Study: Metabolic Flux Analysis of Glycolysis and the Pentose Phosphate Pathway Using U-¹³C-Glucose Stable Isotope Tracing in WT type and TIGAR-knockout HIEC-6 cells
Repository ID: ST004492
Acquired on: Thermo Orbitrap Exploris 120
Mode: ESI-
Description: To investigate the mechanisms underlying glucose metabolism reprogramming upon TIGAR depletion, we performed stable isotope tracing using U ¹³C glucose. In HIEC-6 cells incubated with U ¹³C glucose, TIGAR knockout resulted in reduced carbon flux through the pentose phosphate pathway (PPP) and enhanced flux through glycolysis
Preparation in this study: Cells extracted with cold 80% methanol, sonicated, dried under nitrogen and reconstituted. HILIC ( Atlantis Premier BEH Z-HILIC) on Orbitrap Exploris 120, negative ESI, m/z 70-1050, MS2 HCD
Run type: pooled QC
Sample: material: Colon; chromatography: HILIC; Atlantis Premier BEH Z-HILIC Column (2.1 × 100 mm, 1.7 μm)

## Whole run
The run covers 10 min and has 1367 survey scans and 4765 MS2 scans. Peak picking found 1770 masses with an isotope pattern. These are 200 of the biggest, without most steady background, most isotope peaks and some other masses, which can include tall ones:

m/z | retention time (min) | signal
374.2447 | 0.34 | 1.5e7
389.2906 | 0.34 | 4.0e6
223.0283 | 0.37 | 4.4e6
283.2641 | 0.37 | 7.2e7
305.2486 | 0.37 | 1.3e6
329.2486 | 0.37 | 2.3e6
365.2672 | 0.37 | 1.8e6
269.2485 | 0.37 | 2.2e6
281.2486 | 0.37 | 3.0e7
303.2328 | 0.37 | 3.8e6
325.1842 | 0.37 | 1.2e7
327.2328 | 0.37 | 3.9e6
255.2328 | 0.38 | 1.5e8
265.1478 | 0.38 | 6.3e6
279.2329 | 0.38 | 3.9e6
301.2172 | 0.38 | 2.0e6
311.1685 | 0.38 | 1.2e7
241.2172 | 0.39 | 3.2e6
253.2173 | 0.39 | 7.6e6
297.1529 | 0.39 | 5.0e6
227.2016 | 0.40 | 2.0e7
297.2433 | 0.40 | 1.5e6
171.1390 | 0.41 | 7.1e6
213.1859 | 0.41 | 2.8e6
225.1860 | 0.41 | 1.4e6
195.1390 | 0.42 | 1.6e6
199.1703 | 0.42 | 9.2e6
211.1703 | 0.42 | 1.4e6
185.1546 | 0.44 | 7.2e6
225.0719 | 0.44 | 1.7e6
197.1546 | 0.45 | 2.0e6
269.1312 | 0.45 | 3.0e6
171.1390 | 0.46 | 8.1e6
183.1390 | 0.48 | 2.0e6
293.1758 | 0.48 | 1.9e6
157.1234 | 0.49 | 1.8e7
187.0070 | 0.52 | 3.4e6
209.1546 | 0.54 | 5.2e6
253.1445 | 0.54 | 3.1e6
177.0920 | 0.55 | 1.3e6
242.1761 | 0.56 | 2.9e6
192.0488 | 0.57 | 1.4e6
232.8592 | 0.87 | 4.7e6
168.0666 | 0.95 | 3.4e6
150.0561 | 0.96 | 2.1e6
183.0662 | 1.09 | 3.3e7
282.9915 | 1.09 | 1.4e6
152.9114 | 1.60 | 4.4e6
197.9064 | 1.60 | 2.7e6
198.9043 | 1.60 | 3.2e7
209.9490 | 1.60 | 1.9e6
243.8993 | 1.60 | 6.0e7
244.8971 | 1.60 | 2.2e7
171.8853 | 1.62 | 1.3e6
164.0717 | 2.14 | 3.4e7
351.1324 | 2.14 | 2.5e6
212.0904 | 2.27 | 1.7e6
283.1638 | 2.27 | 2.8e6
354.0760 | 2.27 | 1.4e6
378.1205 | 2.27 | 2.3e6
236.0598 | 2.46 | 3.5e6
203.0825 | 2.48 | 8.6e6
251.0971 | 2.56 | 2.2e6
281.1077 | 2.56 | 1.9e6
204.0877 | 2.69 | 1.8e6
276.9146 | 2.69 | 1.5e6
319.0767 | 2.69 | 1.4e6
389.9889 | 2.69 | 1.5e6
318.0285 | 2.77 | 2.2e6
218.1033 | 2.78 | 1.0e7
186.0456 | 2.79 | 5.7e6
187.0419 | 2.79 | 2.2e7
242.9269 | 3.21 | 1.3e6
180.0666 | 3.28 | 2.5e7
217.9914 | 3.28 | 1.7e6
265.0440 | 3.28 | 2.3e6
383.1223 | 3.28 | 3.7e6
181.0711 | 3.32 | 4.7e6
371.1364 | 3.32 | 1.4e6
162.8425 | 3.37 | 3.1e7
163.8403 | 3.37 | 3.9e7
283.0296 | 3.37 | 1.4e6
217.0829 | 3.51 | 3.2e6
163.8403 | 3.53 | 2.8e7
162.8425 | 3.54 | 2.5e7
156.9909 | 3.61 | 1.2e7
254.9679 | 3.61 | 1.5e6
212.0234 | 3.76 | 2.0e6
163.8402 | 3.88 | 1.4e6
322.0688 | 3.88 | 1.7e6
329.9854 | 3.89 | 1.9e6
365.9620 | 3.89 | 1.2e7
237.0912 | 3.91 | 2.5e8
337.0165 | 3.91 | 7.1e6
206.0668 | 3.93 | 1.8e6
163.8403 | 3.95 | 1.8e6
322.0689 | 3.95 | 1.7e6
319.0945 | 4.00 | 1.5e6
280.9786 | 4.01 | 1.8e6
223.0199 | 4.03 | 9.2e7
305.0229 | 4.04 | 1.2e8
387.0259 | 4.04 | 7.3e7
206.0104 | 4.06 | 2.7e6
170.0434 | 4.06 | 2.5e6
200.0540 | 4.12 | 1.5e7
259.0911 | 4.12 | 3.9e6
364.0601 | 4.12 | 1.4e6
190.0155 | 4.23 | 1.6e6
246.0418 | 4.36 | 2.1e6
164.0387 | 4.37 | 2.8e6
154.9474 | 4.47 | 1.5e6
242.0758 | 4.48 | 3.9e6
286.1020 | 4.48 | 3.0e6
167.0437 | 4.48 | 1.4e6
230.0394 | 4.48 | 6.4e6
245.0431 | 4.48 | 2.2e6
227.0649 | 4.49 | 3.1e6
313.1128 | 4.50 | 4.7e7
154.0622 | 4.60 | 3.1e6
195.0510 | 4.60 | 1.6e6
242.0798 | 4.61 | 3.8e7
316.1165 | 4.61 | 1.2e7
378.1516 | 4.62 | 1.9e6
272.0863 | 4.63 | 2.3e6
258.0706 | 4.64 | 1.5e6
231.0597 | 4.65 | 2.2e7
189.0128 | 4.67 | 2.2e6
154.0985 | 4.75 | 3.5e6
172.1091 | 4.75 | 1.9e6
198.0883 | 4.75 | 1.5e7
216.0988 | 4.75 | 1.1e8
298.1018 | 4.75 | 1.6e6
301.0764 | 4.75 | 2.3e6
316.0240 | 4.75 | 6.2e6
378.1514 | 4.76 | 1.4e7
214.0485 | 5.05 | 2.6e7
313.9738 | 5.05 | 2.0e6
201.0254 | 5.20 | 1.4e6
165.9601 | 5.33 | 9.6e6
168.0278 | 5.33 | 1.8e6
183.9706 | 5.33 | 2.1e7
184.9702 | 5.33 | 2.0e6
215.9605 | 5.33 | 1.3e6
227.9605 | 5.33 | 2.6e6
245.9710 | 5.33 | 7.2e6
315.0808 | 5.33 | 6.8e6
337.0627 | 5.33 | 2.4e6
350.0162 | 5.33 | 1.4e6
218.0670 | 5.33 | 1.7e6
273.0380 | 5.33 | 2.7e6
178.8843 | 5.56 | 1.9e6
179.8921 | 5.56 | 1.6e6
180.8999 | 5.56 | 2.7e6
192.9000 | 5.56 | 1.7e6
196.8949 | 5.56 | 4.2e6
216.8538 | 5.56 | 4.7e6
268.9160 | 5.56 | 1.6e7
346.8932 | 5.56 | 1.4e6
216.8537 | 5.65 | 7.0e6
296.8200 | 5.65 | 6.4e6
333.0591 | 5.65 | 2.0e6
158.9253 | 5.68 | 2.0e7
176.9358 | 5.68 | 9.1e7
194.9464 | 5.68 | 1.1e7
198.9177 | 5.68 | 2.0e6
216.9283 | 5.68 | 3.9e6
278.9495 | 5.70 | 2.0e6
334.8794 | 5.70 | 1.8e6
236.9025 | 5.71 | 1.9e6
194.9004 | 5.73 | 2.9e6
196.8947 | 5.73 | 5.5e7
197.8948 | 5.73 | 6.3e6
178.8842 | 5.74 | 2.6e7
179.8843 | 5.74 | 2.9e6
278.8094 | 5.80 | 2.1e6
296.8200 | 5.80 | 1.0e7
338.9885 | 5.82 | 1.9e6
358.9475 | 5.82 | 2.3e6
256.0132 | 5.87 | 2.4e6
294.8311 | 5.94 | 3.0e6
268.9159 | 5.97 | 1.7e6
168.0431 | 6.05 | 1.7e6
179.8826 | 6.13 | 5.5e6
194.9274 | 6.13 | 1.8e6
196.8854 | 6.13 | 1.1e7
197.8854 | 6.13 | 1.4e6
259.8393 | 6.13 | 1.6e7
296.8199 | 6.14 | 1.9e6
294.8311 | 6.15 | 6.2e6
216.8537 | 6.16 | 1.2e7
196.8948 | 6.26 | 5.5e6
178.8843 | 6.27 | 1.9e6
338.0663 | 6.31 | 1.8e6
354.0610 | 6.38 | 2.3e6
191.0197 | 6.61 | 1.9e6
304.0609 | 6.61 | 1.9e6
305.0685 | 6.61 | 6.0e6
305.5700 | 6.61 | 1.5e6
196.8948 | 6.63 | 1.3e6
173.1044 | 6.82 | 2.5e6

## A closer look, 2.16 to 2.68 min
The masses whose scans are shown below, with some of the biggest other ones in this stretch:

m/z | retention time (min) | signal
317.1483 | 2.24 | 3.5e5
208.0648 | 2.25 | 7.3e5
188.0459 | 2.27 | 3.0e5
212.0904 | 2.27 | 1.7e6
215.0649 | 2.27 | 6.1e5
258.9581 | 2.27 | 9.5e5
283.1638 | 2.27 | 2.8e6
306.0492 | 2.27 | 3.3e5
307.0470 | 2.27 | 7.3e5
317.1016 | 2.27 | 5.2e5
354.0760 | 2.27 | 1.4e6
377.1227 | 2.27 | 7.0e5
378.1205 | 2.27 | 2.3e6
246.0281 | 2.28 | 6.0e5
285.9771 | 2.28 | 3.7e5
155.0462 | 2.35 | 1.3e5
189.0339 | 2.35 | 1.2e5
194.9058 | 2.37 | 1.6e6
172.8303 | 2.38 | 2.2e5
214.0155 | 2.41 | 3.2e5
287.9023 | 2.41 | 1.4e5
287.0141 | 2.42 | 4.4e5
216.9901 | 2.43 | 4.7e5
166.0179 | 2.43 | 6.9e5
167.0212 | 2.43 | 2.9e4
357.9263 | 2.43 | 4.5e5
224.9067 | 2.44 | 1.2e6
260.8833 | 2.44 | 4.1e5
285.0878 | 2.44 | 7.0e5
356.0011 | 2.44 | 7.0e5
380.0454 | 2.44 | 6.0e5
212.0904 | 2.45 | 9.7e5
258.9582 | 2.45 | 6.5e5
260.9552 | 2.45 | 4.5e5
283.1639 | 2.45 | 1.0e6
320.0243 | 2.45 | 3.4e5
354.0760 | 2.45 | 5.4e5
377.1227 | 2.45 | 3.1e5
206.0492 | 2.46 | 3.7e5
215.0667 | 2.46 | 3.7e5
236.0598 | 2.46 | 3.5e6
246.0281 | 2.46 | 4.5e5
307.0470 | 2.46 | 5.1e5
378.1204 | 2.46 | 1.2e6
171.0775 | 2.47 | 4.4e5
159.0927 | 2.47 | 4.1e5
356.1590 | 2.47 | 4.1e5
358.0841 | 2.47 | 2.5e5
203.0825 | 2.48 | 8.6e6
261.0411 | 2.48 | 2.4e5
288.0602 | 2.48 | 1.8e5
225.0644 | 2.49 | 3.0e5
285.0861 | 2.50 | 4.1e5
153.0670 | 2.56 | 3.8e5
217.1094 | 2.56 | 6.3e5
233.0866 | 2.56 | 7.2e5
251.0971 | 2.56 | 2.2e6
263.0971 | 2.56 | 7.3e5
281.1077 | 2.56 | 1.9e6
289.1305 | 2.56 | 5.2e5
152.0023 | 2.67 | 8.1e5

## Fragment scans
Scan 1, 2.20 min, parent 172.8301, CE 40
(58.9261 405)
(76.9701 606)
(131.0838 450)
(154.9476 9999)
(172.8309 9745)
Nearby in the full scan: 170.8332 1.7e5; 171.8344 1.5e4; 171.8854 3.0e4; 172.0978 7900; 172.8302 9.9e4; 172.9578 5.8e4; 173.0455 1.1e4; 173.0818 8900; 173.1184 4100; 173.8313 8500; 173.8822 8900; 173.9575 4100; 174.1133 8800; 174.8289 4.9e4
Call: Reads as inorganic or metal-containing ion. (p = 0.65)

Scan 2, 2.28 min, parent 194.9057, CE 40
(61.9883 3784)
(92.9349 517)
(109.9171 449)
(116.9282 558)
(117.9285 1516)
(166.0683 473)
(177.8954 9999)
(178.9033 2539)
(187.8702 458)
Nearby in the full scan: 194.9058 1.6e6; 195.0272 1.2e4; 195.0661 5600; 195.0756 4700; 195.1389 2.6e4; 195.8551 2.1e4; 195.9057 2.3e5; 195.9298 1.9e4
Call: Reads as inorganic or metal-containing ion. (p = 0.80)

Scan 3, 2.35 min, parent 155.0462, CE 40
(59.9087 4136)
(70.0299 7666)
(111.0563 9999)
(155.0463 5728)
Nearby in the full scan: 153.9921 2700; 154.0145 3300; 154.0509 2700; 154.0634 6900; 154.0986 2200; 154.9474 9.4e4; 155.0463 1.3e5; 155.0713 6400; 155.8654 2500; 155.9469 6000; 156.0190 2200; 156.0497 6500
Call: Likely formula C6H8N2O3 ([M-H]-, ion C6H7N2O3-). (p = 0.89).
Fragment ions: 155.0463 C6H7N2O3- (precursor) | 111.0563 C5H7N2O- | 70.0299 C3H4NO-

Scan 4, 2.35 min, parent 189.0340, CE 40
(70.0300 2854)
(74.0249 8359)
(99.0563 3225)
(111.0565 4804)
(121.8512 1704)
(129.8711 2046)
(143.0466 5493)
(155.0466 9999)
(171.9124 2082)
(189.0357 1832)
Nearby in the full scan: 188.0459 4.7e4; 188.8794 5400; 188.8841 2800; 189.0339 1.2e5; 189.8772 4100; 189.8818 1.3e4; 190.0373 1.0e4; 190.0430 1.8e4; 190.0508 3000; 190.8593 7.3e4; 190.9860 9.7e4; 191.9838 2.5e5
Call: Likely formula C6H10N2O3S ([M-H]-, ion C6H9N2O3S-). (p = 0.98).
Fragment ions: 189.0357 C6H9N2O3S- (precursor) | 155.0466 C6H7N2O3- | 143.0466 C5H7N2O3- | 111.0565 C5H7N2O- | 99.0563 C4H7N2O- | 74.0249 C2H4NO2- | 70.0300 C3H4NO-
Chance of each structure for C6H10N2O3S [M-H]-: 2-[[(4R)-1,3-thiazolidine-4-carbonyl]amino]acetic acid, O=C(O)CNC(=O)C1CSCN1 (in silico) (23%) | none of these (77%)

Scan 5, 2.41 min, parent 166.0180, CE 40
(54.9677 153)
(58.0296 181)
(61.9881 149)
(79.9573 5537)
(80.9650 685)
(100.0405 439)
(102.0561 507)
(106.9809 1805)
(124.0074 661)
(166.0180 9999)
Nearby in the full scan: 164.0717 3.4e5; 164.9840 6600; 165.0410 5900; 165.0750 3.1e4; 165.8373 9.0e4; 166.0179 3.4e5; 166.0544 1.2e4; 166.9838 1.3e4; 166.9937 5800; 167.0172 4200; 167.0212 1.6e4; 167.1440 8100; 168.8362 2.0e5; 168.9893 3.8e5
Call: Reads as inorganic or metal-containing ion. (p = 0.80)

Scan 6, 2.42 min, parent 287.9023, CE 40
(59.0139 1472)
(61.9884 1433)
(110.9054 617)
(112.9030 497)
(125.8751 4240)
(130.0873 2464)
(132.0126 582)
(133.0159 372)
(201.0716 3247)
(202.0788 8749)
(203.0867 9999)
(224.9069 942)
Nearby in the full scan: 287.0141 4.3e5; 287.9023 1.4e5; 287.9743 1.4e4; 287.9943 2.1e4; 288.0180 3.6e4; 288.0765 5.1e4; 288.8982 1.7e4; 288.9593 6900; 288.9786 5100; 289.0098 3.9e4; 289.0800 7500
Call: No annotation.

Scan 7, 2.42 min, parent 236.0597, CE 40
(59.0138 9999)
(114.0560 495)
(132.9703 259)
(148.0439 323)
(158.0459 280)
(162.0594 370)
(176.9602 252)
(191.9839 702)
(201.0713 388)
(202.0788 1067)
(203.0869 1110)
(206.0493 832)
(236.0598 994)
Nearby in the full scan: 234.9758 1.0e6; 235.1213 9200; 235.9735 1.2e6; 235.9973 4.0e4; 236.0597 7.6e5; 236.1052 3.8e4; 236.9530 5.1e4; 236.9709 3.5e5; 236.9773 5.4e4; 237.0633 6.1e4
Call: Likely formula C8H15NO5S ([M-H]-, ion C8H14NO5S-). (p = 0.98).
Fragment ions: 236.0598 C8H14NO5S- (precursor) | 206.0493 C7H12NO4S- | 114.0560 C5H8NO2- | 59.0138 C2H3O2-
Chance of each structure for C8H15NO5S [M-H]-: CSCCC(NC(=O)C(O)CO)C(=O)O (in silico) (20%) | none of these (80%)

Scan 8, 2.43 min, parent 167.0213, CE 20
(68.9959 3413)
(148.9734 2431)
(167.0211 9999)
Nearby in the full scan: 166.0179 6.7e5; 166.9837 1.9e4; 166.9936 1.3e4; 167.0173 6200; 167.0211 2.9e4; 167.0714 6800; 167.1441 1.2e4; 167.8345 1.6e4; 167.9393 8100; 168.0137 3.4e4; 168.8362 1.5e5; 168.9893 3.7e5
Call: Ion formula probably C5H3N4O3-. Another ion of the same compound would help confirm this. The spectrum may be mixed.

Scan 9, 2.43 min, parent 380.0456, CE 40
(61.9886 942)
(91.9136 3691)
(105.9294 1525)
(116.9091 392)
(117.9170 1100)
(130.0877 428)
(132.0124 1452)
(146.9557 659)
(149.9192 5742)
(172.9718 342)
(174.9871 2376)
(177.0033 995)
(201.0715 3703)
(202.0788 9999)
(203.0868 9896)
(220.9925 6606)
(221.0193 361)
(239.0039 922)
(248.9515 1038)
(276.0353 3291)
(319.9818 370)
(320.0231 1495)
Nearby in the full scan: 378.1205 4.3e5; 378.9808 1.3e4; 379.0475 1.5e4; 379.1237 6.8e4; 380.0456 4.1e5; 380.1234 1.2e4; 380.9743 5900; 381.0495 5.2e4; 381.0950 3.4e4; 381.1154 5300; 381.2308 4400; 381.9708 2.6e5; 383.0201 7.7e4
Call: Formula candidates: C16H16NO6P2-, score 0.16.

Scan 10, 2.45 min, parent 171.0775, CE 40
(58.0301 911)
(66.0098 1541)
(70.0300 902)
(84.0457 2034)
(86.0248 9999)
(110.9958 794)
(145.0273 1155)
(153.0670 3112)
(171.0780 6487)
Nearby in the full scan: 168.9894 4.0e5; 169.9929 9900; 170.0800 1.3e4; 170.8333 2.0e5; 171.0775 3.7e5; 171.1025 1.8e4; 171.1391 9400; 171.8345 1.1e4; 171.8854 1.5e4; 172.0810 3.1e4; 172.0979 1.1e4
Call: Ion formula C7H11N2O3-; adduct and structure open. (p = 0.98).
Fragment ions: 171.0780 C7H11N2O3- (precursor) | 153.0670 C7H9N2O2- | 86.0248 C3H4NO2- | 84.0457 C4H6NO- | 70.0300 C3H4NO- | 58.0301 C2H4NO-

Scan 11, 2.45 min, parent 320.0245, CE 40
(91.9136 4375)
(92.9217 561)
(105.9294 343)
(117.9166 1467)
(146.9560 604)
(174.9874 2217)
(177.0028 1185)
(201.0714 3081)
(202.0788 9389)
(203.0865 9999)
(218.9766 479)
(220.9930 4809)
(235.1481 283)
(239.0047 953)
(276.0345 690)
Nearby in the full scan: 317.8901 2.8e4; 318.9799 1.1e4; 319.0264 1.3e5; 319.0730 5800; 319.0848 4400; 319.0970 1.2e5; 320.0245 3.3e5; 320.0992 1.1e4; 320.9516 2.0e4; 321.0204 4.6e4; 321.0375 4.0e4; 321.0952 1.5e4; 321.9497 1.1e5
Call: Formula candidates: C16H12Cl2NO2-, score 0.23.

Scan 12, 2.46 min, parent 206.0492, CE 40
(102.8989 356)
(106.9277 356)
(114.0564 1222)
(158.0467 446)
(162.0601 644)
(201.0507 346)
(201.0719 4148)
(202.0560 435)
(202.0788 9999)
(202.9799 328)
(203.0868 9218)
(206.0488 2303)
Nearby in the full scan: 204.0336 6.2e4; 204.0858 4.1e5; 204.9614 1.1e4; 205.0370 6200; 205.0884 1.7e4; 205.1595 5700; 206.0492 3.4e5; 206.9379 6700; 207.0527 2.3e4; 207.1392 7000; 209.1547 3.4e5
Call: Ion formula probably C7H12NO4S-. Possibly formed in the source. Much of the strong signal is not assigned to this ion.

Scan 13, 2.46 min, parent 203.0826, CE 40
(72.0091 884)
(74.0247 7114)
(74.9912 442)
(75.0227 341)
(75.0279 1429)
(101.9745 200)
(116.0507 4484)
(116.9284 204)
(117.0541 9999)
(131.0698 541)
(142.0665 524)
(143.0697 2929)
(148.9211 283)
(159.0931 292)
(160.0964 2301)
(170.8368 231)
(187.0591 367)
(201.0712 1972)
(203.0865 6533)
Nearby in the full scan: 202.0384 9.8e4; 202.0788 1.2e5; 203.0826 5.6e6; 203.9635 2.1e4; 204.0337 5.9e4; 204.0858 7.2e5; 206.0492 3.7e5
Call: No confident match or formula.

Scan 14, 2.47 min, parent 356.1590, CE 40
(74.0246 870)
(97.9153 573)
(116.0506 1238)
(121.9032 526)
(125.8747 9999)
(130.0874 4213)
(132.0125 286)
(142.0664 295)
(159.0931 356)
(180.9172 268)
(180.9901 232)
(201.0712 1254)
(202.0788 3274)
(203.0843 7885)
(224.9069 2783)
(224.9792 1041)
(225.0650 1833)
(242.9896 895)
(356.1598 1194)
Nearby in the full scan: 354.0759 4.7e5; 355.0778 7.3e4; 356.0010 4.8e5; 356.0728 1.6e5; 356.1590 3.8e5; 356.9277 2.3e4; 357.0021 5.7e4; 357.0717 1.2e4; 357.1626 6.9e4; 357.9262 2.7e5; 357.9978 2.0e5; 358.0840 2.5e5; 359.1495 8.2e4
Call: No annotation. The spectrum may be mixed.

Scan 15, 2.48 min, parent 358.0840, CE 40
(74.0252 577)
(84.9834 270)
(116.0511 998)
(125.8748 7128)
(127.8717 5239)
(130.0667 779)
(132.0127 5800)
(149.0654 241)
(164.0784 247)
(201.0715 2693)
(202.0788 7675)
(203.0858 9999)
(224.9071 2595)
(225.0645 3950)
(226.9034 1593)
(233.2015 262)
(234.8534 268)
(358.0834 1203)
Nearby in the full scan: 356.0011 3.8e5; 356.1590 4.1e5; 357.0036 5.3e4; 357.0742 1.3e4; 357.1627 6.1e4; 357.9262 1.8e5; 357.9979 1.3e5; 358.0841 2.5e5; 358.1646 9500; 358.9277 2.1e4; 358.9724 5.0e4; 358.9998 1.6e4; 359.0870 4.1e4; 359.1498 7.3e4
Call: Not annotated. The spectrum may be mixed.

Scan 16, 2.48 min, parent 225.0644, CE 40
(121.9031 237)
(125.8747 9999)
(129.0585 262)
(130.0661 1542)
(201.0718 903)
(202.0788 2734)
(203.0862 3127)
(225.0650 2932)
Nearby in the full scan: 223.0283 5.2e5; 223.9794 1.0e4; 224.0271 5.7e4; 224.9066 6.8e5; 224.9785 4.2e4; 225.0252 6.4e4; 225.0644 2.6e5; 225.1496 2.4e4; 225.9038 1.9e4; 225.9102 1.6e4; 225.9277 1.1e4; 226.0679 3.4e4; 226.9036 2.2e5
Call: Ion formula C11H10N2NaO2-; adduct and structure open. Another ion of the same compound would help confirm this. Much of the strong signal is not assigned to this ion. The spectrum may be mixed.

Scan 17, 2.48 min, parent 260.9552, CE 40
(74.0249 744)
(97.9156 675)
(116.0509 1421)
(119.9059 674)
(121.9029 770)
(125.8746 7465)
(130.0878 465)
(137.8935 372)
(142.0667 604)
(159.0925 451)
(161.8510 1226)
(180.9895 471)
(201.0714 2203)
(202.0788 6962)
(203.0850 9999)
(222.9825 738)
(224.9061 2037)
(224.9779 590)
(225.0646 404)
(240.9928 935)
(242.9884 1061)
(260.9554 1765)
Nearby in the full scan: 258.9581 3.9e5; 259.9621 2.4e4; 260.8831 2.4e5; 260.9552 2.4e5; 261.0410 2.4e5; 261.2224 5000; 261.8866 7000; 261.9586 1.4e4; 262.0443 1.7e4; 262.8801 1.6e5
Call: No annotation. The spectrum may be mixed.

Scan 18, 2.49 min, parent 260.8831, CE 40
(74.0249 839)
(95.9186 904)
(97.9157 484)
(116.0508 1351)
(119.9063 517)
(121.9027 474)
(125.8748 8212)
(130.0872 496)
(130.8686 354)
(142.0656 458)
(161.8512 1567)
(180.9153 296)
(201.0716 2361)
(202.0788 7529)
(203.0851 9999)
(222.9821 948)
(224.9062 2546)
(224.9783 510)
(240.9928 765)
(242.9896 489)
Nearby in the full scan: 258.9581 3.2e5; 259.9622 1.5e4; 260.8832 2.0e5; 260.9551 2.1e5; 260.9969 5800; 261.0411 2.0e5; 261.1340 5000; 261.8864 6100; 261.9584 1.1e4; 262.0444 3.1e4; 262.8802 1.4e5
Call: Not annotated. The spectrum may be mixed.

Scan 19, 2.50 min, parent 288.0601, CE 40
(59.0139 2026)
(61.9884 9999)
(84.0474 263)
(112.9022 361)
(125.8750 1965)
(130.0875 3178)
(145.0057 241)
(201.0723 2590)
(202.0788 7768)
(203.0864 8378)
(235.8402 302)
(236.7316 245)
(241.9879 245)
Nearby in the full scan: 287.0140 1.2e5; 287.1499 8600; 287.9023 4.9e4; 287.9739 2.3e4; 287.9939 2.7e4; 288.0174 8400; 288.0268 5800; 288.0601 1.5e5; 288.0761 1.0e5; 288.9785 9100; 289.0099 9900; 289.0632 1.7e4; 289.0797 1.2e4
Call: Unassigned. The spectrum may be mixed.

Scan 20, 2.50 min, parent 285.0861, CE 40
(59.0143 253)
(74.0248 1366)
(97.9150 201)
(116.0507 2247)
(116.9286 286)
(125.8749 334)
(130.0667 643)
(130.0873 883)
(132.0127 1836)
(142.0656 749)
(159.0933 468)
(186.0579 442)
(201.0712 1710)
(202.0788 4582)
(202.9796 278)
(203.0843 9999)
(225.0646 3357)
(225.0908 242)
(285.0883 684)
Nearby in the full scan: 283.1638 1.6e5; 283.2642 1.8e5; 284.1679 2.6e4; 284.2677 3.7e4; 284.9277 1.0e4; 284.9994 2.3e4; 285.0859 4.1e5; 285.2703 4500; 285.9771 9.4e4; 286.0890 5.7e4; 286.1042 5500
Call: Precursor loses C2H4O2 to 225.0646.

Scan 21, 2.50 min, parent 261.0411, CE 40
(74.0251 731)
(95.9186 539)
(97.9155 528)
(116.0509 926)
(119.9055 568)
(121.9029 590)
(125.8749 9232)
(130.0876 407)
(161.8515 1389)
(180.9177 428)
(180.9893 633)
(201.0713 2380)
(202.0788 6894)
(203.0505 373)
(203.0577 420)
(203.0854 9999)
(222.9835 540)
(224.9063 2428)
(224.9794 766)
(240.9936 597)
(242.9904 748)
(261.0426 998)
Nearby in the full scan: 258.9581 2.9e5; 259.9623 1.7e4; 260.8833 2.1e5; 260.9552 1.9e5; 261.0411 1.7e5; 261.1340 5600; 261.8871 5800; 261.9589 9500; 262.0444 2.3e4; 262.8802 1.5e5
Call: Unknown. The spectrum may be mixed.

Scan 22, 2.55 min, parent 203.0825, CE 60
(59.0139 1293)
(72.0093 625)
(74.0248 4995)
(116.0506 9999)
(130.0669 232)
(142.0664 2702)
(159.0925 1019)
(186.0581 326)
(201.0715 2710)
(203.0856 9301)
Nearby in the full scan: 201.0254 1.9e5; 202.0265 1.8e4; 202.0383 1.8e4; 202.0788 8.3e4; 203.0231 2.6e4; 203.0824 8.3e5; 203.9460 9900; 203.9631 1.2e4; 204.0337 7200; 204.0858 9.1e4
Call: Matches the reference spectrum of Tryptophan. Formula C11H12N2O2, ion [M-H]-, structure c1ccc2c(CC(N)C(=O)O)c[nH]c2c1.
Fragment ions: 159.0925 C10H11N2- | 142.0664 C10H8N- | 130.0669 C9H8N- | 116.0506 C8H6N- | 74.0248 C2H4NO2- glycinate | 72.0093 C2H2NO2-

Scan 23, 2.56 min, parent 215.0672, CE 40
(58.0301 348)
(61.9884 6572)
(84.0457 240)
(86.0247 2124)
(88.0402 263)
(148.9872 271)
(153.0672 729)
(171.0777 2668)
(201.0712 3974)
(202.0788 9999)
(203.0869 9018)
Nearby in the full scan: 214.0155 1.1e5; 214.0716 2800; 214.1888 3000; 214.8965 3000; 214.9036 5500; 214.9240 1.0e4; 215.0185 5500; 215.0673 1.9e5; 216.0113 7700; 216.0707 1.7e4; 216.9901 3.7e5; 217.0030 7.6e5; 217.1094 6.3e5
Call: Precursor loses CO2 to 171.0777, C5H7NO3 to 86.0247.

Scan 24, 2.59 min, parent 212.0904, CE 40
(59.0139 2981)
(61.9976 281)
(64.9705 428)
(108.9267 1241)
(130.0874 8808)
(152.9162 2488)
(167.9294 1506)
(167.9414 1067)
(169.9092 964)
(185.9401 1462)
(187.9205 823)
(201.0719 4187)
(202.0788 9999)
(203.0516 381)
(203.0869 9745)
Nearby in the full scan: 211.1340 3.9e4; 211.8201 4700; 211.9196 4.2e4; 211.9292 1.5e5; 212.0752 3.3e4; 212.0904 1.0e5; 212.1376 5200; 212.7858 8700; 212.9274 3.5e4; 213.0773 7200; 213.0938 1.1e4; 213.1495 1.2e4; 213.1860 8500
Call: Not annotated. The spectrum may be mixed.

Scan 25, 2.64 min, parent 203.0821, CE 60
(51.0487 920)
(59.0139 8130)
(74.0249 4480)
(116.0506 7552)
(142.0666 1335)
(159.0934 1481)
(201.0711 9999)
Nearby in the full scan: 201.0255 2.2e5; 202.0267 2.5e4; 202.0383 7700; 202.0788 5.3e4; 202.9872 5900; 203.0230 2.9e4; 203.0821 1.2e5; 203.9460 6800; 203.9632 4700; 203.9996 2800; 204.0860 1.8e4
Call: Precursor loses CO2 to 159.0934.

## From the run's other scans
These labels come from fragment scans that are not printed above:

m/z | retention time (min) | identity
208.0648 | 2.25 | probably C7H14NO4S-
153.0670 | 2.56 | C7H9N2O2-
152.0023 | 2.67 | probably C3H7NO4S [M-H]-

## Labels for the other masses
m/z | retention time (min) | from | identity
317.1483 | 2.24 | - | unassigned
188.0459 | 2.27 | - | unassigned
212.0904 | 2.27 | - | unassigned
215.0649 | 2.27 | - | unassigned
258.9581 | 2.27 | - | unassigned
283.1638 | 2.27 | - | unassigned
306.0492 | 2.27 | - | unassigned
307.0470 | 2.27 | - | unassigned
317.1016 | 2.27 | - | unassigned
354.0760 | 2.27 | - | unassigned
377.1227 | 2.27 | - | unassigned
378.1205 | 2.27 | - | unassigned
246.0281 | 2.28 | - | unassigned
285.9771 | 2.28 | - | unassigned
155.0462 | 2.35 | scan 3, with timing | C6H7N2O3-, probably an in-source fragment of the molecule that gives 189.0339 (C6H10N2O3S)
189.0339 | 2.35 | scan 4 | probably C6H10N2O3S [M-H]-
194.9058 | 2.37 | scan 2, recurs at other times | probably an inorganic or metal-containing ion (perhaps background, or a peak's tail)
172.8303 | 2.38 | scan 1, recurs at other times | probably an inorganic or metal-containing ion (perhaps background, or a peak's tail)
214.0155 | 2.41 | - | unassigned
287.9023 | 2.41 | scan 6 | unassigned
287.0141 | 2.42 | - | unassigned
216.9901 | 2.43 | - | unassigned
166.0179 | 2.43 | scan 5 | probably an inorganic or metal-containing ion
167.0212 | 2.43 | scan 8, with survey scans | probably an isotope peak of 166.0179, and not the ion that its scan alone suggests
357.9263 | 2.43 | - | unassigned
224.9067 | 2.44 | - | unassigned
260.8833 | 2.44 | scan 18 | unassigned
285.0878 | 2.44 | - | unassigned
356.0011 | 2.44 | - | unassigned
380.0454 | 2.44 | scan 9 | unassigned
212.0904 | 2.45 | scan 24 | unassigned
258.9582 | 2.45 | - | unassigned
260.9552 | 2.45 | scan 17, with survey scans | probably an isotope peak of 258.9582
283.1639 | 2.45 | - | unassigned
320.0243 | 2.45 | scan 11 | unassigned
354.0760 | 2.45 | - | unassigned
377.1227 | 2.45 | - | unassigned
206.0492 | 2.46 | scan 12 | tentatively C7H12NO4S- (the spectrum may be mixed)
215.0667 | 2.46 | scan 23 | unassigned
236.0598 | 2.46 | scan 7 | probably C8H15NO5S [M-H]-
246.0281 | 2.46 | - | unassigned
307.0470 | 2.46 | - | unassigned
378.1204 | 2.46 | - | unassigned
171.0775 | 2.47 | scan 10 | C7H11N2O3-
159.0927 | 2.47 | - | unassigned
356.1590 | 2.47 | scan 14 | unassigned
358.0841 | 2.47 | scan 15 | unassigned
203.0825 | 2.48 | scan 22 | putatively Tryptophan, C11H12N2O2 [M-H]-
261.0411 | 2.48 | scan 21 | unassigned
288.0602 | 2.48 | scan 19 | unassigned
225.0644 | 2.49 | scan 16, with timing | probably [M+Na-2H]- of the molecule that gives 203.0825 (putatively Tryptophan)
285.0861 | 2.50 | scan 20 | unassigned
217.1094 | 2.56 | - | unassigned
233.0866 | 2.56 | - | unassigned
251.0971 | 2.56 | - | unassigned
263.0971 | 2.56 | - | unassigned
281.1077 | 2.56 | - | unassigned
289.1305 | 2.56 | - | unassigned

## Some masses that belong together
- At 2.35 min, 2 masses probably come from one molecule, C6H10N2O3S: 189.0339 [M-H]- and 155.0462 fragment.
- At 2.48 min, 2 masses probably come from one molecule, putatively Tryptophan (C11H12N2O2): 203.0825 [M-H]- and 225.0644 [M+Na-2H]-.